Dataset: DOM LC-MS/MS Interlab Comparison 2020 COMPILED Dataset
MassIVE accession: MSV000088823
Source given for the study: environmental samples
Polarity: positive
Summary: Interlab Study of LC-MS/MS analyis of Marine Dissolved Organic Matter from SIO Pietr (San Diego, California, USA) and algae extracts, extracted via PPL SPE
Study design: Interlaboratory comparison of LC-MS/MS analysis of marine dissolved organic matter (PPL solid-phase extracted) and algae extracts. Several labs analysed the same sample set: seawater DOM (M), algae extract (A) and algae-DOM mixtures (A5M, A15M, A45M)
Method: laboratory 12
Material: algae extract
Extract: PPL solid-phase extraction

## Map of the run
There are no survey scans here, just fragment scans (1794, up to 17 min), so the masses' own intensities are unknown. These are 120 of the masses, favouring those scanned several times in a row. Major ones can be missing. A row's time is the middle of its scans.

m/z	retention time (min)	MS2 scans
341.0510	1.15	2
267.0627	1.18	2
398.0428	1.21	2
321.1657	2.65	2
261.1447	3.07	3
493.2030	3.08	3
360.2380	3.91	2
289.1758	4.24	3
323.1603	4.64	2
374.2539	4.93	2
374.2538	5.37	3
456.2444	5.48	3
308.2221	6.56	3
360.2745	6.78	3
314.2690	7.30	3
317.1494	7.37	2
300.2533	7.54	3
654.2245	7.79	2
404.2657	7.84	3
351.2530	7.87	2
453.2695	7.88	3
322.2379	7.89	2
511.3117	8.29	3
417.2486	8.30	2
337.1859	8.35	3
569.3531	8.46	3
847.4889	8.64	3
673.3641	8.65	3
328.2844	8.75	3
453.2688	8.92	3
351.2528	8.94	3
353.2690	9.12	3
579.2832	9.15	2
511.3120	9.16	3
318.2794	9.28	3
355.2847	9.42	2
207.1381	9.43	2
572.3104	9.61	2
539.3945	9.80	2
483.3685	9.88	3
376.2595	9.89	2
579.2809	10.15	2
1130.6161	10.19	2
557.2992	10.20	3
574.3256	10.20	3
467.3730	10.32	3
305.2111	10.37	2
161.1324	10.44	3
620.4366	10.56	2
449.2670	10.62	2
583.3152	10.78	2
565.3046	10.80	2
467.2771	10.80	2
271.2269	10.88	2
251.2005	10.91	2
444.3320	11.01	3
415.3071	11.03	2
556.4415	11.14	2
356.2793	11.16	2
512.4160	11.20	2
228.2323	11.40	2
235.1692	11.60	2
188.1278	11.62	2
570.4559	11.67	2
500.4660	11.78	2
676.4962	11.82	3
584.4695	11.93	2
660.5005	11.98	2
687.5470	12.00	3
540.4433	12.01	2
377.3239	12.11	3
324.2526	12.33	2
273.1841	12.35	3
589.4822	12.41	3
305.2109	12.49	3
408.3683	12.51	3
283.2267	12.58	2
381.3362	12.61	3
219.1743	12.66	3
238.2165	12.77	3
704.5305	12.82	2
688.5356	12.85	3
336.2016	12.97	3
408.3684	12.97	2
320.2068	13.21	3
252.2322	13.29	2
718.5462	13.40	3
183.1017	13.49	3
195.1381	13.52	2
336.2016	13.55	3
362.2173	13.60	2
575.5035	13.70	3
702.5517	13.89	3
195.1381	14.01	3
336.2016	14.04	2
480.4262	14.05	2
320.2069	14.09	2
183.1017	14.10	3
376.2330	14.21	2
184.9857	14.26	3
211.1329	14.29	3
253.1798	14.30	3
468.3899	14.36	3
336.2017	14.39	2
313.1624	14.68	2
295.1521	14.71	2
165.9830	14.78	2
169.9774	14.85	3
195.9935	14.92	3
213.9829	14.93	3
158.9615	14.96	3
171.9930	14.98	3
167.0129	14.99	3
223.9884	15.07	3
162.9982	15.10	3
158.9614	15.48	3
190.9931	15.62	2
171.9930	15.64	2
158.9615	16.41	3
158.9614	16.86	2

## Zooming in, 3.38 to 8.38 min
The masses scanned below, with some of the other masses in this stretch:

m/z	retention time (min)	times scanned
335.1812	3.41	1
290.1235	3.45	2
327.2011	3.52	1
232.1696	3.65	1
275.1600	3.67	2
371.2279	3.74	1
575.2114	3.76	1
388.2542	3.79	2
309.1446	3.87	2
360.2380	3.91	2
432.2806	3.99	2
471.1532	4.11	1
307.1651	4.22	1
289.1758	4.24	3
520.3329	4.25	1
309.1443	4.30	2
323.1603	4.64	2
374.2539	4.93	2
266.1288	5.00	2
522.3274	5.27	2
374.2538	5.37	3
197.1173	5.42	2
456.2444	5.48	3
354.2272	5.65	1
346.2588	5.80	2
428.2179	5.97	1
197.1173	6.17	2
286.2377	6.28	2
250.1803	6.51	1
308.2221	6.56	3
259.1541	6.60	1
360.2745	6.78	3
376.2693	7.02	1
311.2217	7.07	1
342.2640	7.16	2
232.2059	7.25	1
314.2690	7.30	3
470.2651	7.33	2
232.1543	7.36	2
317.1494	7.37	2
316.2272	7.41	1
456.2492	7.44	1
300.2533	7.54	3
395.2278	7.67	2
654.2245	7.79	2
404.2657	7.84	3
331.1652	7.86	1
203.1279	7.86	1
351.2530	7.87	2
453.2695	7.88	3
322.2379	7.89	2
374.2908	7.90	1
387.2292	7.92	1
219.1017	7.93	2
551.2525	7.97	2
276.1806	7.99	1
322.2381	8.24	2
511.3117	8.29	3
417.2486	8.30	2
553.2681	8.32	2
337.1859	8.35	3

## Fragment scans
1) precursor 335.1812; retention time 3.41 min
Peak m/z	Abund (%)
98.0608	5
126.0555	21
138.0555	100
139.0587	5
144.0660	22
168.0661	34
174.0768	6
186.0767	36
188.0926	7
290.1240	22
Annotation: Tentative composition C14H27N2O7+. Class: Organooxygen compounds.
Peaks: 98.0608 C5H8NO+; 126.0555 C6H8NO2+; 138.0555 C7H8NO2+; 144.0660 C6H10NO3+ (loss of C8H17NO4); 168.0661 C8H10NO3+; 174.0768 C7H12NO4+ (loss of C7H15NO3); 186.0767 C8H12NO4+ (loss of C6H15NO3); 188.0926 C8H14NO4+ (loss of C6H13NO3)

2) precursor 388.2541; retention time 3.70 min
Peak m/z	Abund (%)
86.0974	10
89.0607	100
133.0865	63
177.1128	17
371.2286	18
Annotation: [M+NH4]+ of C16H34O9, probably Octaethylene glycol, OCCOCCOCCOCCOCCOCCOCCOCCO. Class: Organooxygen compounds.
Possible structures for C16H34O9 [M+NH4]+ (probability): 0.89 Octaethylene glycol, OCCOCCOCCOCCOCCOCCOCCOCCO; 0.11 something else
Peaks: 89.0607 C4H9O2+ (piece *CCOCCO); 177.1128 C8H17O4+ (piece *CCOCCOCCOCCO); 371.2286 C16H35O9+ (loss of NH3)

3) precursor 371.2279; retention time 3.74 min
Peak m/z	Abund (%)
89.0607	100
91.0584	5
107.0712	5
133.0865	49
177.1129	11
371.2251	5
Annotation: Elutes with scan 2, and together they fit one molecule, C16H34O9, as [M+NH4]+ there and [M+H]+ here. [M+H]+ of C16H34O9, probably Octaethylene glycol, OCCOCCOCCOCCOCCOCCOCCOCCO. Class: Organooxygen compounds.
Possible structures for C16H34O9 [M+H]+ (probability): 0.89 Octaethylene glycol, OCCOCCOCCOCCOCCOCCOCCOCCO; 0.11 something else
Peaks: 89.0607 C4H9O2+ (piece *CCOCCO); 107.0712 C4H11O3+ (piece *OCCOCCO); 177.1129 C8H17O4+ (piece *CCOCCOCCOCCO)

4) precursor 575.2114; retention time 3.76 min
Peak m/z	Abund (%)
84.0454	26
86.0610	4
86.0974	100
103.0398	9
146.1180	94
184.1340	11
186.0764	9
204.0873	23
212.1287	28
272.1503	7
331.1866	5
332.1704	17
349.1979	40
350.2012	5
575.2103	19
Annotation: Ranked ion formulas (unconfirmed): C28H32N4NaO8+ 0.13. Small ions: 103.0398 C4H7O3+, 86.0974 C5H12N+, 84.0454 C4H6NO+.

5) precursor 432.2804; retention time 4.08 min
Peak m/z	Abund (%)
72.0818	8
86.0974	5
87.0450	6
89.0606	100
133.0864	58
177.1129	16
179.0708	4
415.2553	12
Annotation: [M+NH4]+ of C18H38O10, probably Nonaethylene glycol, OCCOCCOCCOCCOCCOCCOCCOCCOCCO. Class: Organooxygen compounds.
Possible structures for C18H38O10 [M+NH4]+ (probability): 0.85 Nonaethylene glycol, OCCOCCOCCOCCOCCOCCOCCOCCOCCO; 0.15 something else
Peaks: 87.0450 C4H7O2+; 89.0606 C4H9O2+ (piece *CCOCCO); 177.1129 C8H17O4+ (piece *CCOCCOCCOCCO); 179.0708 C10H11O3+; 415.2553 C18H39O10+ (loss of NH3)

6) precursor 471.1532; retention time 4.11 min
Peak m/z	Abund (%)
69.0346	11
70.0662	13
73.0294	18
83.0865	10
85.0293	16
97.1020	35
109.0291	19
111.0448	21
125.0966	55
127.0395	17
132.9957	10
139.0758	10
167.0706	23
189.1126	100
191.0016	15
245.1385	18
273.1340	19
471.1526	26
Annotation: Small ions: 127.0395 C6H7O3+, 111.0448 C6H7O2+, 109.0291 C6H5O2+, 97.1020 C7H13+, 85.0293 C4H5O2+, 83.0865 C6H11+, 73.0294 C3H5O2+, 70.0662 C4H8N+, 69.0346 C4H5O+.

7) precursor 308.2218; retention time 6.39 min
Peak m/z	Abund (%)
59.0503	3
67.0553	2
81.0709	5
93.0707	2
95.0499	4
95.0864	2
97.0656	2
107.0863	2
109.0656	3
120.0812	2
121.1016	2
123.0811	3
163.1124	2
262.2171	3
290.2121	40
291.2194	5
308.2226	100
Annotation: The ion is C18H30NO3+.

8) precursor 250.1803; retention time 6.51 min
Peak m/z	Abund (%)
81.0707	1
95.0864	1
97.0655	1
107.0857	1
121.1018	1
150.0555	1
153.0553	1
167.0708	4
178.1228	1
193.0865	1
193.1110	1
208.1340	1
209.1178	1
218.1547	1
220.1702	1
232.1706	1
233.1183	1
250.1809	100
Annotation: Tentative composition C15H24NO2+.
Peaks: 81.0707 C6H9+ (loss of C9H15NO2); 95.0864 C7H11+ (loss of C8H13NO2); 97.0655 C6H9O+ (loss of C9H15NO); 107.0857 C8H11+ (loss of C7H13NO2); 150.0555 C8H8NO2+ (loss of C7H16); 193.1110 C11H15NO2+•; 208.1340 C12H18NO2+ (loss of C3H6); 218.1547 C14H20NO+ (loss of CH4O); 220.1702 C14H22NO+ (loss of CH2O); 232.1706 C15H22NO+ (loss of H2O); 250.1809 C15H24NO2+ precursor

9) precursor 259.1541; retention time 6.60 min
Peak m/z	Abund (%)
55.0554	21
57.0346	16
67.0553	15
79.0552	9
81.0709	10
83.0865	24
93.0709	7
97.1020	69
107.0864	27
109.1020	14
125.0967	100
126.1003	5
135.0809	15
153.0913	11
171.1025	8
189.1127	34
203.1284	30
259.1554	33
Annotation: Ion C13H23O5+, likely [M+H]+ of C13H22O5; structure open. Class: Fatty Acyls.
Possible structures for C13H22O5 [M+H]+ (probability): 0.05 COC(=O)CCCCCCCC(=O)OCC1CO1 (in silico); 0.04 9-[(3-methyloxiran-2-yl)methoxy]-9-oxononanoic acid, CC1OC1COC(=O)CCCCCCCC(=O)O; 0.03 10-(oxiran-2-ylmethoxy)-10-oxodecanoic acid, O=C(O)CCCCCCCCC(=O)OCC1CO1; 0.88 something else
Peaks: 55.0554 C4H7+; 57.0346 C3H5O+; 67.0553 C5H7+ (loss of C8H16O5); 79.0552 C6H7+ (loss of C7H16O5); 81.0709 C6H9+ (loss of C7H14O5); 83.0865 C6H11+ (loss of C7H12O5); 93.0709 C7H9+ (loss of C6H14O5); 97.1020 C7H13+ (loss of C6H10O5); 107.0864 C8H11+ (loss of C5H12O5); 109.1020 C8H13+ (loss of C5H10O5); 135.0809 C9H11O+; 153.0913 C9H13O2+ (loss of C4H10O3); 171.1025 C9H15O3+ (loss of C4H8O2); 189.1127 C9H17O4+ (loss of C4H6O); 203.1284 C10H19O4+ (loss of C3H4O); 259.1554 C13H23O5+ precursor

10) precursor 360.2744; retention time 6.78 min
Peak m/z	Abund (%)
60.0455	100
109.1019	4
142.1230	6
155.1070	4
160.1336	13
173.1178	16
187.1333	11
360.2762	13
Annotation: Ion C19H38NO5+, likely [M+H]+ of C19H37NO5; structure open.
Peaks: 60.0455 C2H6NO+; 109.1019 C8H13+; 142.1230 C8H16NO+; 155.1070 C9H15O2+; 160.1336 C8H18NO2+; 173.1178 C9H17O3+ (loss of C10H21NO2); 187.1333 C10H19O3+ (loss of C9H19NO2); 360.2762 C19H38NO5+ precursor

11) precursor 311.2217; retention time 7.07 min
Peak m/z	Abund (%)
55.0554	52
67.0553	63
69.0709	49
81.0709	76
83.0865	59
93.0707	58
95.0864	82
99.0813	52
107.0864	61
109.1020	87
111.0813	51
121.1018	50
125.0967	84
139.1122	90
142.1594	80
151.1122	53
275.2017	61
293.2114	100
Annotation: The ion is C18H31O4+.
Possible structures for C18H30O4 [M+H]+ (probability): 0.22 Sterebin A, CC(=O)C=CC1C(C)(O)C(O)C(O)C2C(C)(C)CCCC21C; 0.78 something else
Peaks: 55.0554 C4H7+; 67.0553 C5H7+; 69.0709 C5H9+; 81.0709 C6H9+; 83.0865 C6H11+; 93.0707 C7H9+; 95.0864 C7H11+; 99.0813 C6H11O+; 107.0864 C8H11+; 109.1020 C8H13+; 111.0813 C7H11O+; 139.1122 C9H15O+ (loss of C9H16O3); 151.1122 C10H15O+ (loss of C8H16O3); 275.2017 C18H27O2+ (loss of 2 H2O)

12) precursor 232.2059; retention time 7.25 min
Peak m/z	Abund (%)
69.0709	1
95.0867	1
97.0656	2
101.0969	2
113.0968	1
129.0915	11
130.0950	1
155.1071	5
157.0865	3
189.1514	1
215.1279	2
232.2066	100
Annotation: Tentative composition C16H26N+. A better scan would help confirm this.

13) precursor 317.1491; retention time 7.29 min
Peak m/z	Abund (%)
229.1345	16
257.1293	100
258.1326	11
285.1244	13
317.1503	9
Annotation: Ion C17H21N2O4+, likely [M+H]+ of C17H20N2O4; structure open.
Peaks: 229.1345 C14H17N2O+ (loss of C3H4O3); 257.1293 C15H17N2O2+ (loss of C2H4O2); 285.1244 C16H17N2O3+ (loss of CH4O); 317.1503 C17H21N2O4+ precursor

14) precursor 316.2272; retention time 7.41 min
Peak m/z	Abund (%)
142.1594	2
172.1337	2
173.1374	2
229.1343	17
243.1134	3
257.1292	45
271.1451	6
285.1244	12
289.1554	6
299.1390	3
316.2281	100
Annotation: Tentative composition C20H30NO2+. A better scan would help confirm this.

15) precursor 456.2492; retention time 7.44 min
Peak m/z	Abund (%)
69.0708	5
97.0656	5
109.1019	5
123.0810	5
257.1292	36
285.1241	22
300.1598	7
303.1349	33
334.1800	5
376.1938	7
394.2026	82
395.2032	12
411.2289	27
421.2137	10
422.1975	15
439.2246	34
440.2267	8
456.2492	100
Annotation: Ranked ion formulas (unconfirmed): C25H34N3O5+ 0.86. Under C25H34N3O5+: assigned product ions: 439.2246 C25H31N2O5+, 421.2137 C25H29N2O4+, 411.2289 C24H31N2O4+, 394.2026 C24H28NO4+, 376.1938 C24H26NO3+, 303.1349 C16H19N2O4+, 285.1241 C16H17N2O3+, 257.1292 C15H17N2O2+, 109.1019 C8H13+, 97.0656 C6H9O+, 69.0708 C5H9+. Mass differences fit NH3 to 439.2246.

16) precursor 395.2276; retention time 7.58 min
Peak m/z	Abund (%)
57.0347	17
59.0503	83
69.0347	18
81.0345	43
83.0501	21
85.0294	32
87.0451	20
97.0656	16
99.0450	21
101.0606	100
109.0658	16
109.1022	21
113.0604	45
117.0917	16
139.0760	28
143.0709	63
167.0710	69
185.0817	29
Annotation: Tentative composition C18H35O9+.
Peaks: 57.0347 C3H5O+; 59.0503 C3H7O+; 69.0347 C4H5O+; 81.0345 C5H5O+; 83.0501 C5H7O+; 85.0294 C4H5O2+; 87.0451 C4H7O2+; 97.0656 C6H9O+; 99.0450 C5H7O2+; 101.0606 C5H9O2+; 109.0658 C7H9O+; 109.1022 C8H13+; 113.0604 C6H9O2+; 117.0917 C6H13O2+; 139.0760 C8H11O2+; 143.0709 C7H11O3+; 167.0710 C9H11O3+; 185.0817 C9H13O4+

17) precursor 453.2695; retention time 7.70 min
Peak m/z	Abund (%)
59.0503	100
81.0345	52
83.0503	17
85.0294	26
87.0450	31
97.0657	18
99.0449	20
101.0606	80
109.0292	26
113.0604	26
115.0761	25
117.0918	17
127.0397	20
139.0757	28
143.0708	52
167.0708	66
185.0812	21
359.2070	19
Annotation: Ion C21H41O10+, likely [M+H]+ of C21H40O10; structure open.
Peaks: 59.0503 C3H7O+; 81.0345 C5H5O+; 83.0503 C5H7O+; 85.0294 C4H5O2+; 87.0450 C4H7O2+; 97.0657 C6H9O+; 99.0449 C5H7O2+; 101.0606 C5H9O2+; 109.0292 C6H5O2+; 113.0604 C6H9O2+; 115.0761 C6H11O2+; 117.0918 C6H13O2+; 127.0397 C6H7O3+; 139.0757 C8H11O2+; 143.0708 C7H11O3+; 167.0708 C9H11O3+; 185.0812 C9H13O4+

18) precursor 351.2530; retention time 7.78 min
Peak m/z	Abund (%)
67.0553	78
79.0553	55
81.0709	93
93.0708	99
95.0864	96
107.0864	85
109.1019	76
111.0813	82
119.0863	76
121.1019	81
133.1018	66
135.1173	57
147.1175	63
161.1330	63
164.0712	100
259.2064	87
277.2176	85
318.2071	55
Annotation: Ion C21H35O4+, likely [M+H]+ of C21H34O4; structure open.
Peaks: 67.0553 C5H7+; 79.0553 C6H7+; 81.0709 C6H9+; 93.0708 C7H9+; 95.0864 C7H11+; 107.0864 C8H11+; 109.1019 C8H13+; 111.0813 C7H11O+; 119.0863 C9H11+; 147.1175 C11H15+; 161.1330 C12H17+ (loss of C9H18O4); 259.2064 C18H27O+ (loss of C3H8O3); 277.2176 C18H29O2+ (loss of C3H6O2)

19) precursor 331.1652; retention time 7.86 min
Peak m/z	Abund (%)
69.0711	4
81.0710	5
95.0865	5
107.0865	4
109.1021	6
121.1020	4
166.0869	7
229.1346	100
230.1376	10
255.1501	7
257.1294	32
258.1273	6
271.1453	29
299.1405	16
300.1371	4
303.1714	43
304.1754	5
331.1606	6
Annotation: [M+H]+ of C18H22N2O4; a weak lead is CCC1=C(C)C(=O)NC1=Cc1[nH]c(C=O)c(CCC(=O)OC)c1C or something close to it.
Possible structures for C18H22N2O4 [M+H]+ (probability): 0.09 CCC1=C(C)C(=O)NC1=Cc1[nH]c(C=O)c(CCC(=O)OC)c1C; 0.06 CCC1=C(C)C(=Cc2[nH]c(C=O)c(CCC(=O)OC)c2C)NC1=O; 0.85 something else
Peaks: 69.0711 C5H9+; 81.0710 C6H9+; 95.0865 C7H11+; 107.0865 C8H11+; 109.1021 C8H13+; 166.0869 C9H12NO2+ (loss of C9H11NO2); 229.1346 C14H17N2O+ (loss of C4H6O3); 255.1501 C16H19N2O+ (loss of C2H4O3); 257.1294 C15H17N2O2+ (loss of C3H6O2); 271.1453 C16H19N2O2+ (loss of C2H4O2); 299.1405 C17H19N2O3+ (loss of CH4O); 303.1714 C17H23N2O3+ (loss of CO)

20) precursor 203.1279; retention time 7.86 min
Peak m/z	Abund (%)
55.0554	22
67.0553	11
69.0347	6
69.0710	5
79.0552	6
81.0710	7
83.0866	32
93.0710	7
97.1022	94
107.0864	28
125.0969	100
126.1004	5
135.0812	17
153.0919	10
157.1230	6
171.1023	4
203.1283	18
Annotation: Tentatively COC(=O)CCCCCCCC(=O)O (C10H18O4, [M+H]+).
Possible structures for C10H18O4 [M+H]+ (probability): 0.66 COC(=O)CCCCCCCC(=O)O; 0.09 Sebacic acid, O=C(O)CCCCCCCCC(=O)O; 0.25 something else
Peaks: 55.0554 C4H7+ (loss of C6H12O4); 67.0553 C5H7+ (loss of C5H12O4); 69.0347 C4H5O+ (loss of C6H14O3); 69.0710 C5H9+ (loss of C5H10O4); 79.0552 C6H7+; 81.0710 C6H9+ (loss of C4H10O4); 83.0866 C6H11+ (loss of C4H8O4); 93.0710 C7H9+; 97.1022 C7H13+ (loss of C3H6O4); 107.0864 C8H11+; 135.0812 C9H11O+; 153.0919 C9H13O2+; 157.1230 C9H17O2+ (loss of CH2O2); 171.1023 C9H15O3+ (loss of CH4O); 203.1283 C10H19O4+ precursor

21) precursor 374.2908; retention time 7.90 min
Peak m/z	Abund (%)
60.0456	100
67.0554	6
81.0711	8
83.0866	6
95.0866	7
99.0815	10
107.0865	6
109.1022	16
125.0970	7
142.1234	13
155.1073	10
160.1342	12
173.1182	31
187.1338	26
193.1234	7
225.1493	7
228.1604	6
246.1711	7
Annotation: Ion C20H40NO5+, likely [M+H]+ of C20H39NO5; structure open.
Peaks: 60.0456 C2H6NO+; 67.0554 C5H7+; 81.0711 C6H9+; 83.0866 C6H11+; 95.0866 C7H11+; 99.0815 C6H11O+; 107.0865 C8H11+; 109.1022 C8H13+; 142.1234 C8H16NO+; 155.1073 C9H15O2+; 160.1342 C8H18NO2+; 173.1182 C9H17O3+; 187.1338 C10H19O3+ (loss of C10H21NO2); 193.1234 C12H17O2+; 228.1604 C12H22NO3+ (loss of C8H18O2); 246.1711 C12H24NO4+ (loss of C8H16O)

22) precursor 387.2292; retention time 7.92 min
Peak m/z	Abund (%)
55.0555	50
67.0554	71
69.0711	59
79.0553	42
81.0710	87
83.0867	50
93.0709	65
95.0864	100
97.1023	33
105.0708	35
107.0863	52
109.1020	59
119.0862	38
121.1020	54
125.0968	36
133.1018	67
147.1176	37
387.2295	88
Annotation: Small ions: 147.1176 C11H15+, 119.0862 C9H11+, 109.1020 C8H13+, 107.0863 C8H11+, 105.0708 C8H9+, 97.1023 C7H13+, 95.0864 C7H11+, 93.0709 C7H9+, 83.0867 C6H11+, 81.0710 C6H9+, 79.0553 C6H7+.

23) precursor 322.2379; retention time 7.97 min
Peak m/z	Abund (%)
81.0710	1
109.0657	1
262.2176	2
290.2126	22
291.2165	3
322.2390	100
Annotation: [M+H]+ of C19H31NO3; a weak lead is methyl 12-(5-hydroxy-6-methyl-2-pyridinyl)dodecanoate, COC(=O)CCCCCCCCCCCc1ccc(O)c(C)n1 or something close to it.
Possible structures for C19H31NO3 [M+H]+ (probability): 0.27 methyl 12-(5-hydroxy-6-methyl-2-pyridinyl)dodecanoate, COC(=O)CCCCCCCCCCCc1ccc(O)c(C)n1; 0.73 something else
Peaks: 81.0710 C6H9+; 109.0657 C7H9O+; 262.2176 C17H28NO+ (loss of C2H4O2); 290.2126 C18H28NO2+ (loss of CH4O); 322.2390 C19H32NO3+ precursor

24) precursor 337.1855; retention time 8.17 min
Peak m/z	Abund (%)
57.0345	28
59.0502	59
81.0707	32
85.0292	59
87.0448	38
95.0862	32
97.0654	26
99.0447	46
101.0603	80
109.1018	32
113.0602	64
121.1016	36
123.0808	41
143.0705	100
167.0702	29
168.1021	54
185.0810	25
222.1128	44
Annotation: Ion C15H29O8+, likely [M+H]+ of C15H28O8; structure open.
Peaks: 57.0345 C3H5O+; 59.0502 C3H7O+; 81.0707 C6H9+; 85.0292 C4H5O2+; 87.0448 C4H7O2+; 95.0862 C7H11+; 97.0654 C6H9O+; 99.0447 C5H7O2+; 101.0603 C5H9O2+; 109.1018 C8H13+; 113.0602 C6H9O2+; 143.0705 C7H11O3+ (loss of C8H18O5)

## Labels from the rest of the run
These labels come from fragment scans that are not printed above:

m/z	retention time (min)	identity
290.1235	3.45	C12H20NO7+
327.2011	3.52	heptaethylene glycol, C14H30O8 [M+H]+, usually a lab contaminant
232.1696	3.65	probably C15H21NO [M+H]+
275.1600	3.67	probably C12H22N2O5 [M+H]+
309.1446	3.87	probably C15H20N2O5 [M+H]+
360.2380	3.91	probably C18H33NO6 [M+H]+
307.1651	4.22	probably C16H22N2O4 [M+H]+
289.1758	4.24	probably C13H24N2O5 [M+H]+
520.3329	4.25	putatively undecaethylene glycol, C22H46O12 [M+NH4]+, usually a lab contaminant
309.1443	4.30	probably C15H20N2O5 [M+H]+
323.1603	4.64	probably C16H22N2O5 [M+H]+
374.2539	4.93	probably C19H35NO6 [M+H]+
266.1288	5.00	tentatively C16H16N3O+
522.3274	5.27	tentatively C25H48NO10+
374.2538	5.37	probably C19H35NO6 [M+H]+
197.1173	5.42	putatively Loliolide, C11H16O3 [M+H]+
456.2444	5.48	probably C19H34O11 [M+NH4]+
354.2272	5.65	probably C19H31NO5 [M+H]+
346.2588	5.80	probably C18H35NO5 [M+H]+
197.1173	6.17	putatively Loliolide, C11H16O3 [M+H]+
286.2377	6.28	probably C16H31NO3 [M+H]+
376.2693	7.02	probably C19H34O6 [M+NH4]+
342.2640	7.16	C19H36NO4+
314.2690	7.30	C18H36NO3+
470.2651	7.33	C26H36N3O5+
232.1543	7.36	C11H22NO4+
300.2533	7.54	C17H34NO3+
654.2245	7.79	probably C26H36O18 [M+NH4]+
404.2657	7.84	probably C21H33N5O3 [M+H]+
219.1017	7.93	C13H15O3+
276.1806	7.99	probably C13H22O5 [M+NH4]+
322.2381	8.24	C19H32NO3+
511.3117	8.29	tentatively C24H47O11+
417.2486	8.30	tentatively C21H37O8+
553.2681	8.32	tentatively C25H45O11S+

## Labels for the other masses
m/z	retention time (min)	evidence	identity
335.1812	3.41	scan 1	tentatively C14H27N2O7+
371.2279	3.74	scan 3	likely Octaethylene glycol, C16H34O9 [M+H]+, usually a lab contaminant
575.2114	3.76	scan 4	unknown
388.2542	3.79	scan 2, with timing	probably [M+NH4]+ of the molecule that gives 371.2279 (likely Octaethylene glycol), usually a lab contaminant
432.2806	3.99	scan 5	likely Nonaethylene glycol, C18H38O10 [M+NH4]+, usually a lab contaminant
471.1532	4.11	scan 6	unknown
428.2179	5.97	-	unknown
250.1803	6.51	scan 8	tentatively C15H24NO2+
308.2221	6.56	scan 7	probably C18H30NO3+
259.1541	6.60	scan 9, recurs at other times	probably C13H22O5 [M+H]+ (perhaps background, or a peak's tail)
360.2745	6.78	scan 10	probably C19H37NO5 [M+H]+
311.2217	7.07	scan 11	C18H31O4+
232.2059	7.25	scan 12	tentatively C16H26N+
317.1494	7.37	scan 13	probably C17H20N2O4 [M+H]+
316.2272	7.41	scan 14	tentatively C20H30NO2+
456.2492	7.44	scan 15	unknown
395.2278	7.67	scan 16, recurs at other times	tentatively C18H35O9+ (perhaps background, or a peak's tail)
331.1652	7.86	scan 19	tentatively CCC1=C(C)C(=O)NC1=Cc1[nH]c(C=O)c(CCC(=O)OC)c1C or an isomer, C18H22N2O4 [M+H]+
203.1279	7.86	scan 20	tentatively COC(=O)CCCCCCCC(=O)O, C10H18O4 [M+H]+
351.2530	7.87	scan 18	probably C21H34O4 [M+H]+
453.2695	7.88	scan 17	probably C21H40O10 [M+H]+
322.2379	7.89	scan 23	tentatively methyl 12-(5-hydroxy-6-methyl-2-pyridinyl)dodecanoate or an isomer, C19H31NO3 [M+H]+
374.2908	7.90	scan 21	probably C20H39NO5 [M+H]+
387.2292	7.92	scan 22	unknown
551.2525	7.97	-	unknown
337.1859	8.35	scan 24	probably C15H28O8 [M+H]+

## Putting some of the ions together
- At 3.74 min, 2 masses probably come from one molecule, likely Octaethylene glycol (C16H34O9), usually a lab contaminant: 371.2279 [M+H]+ and 388.2542 [M+NH4]+.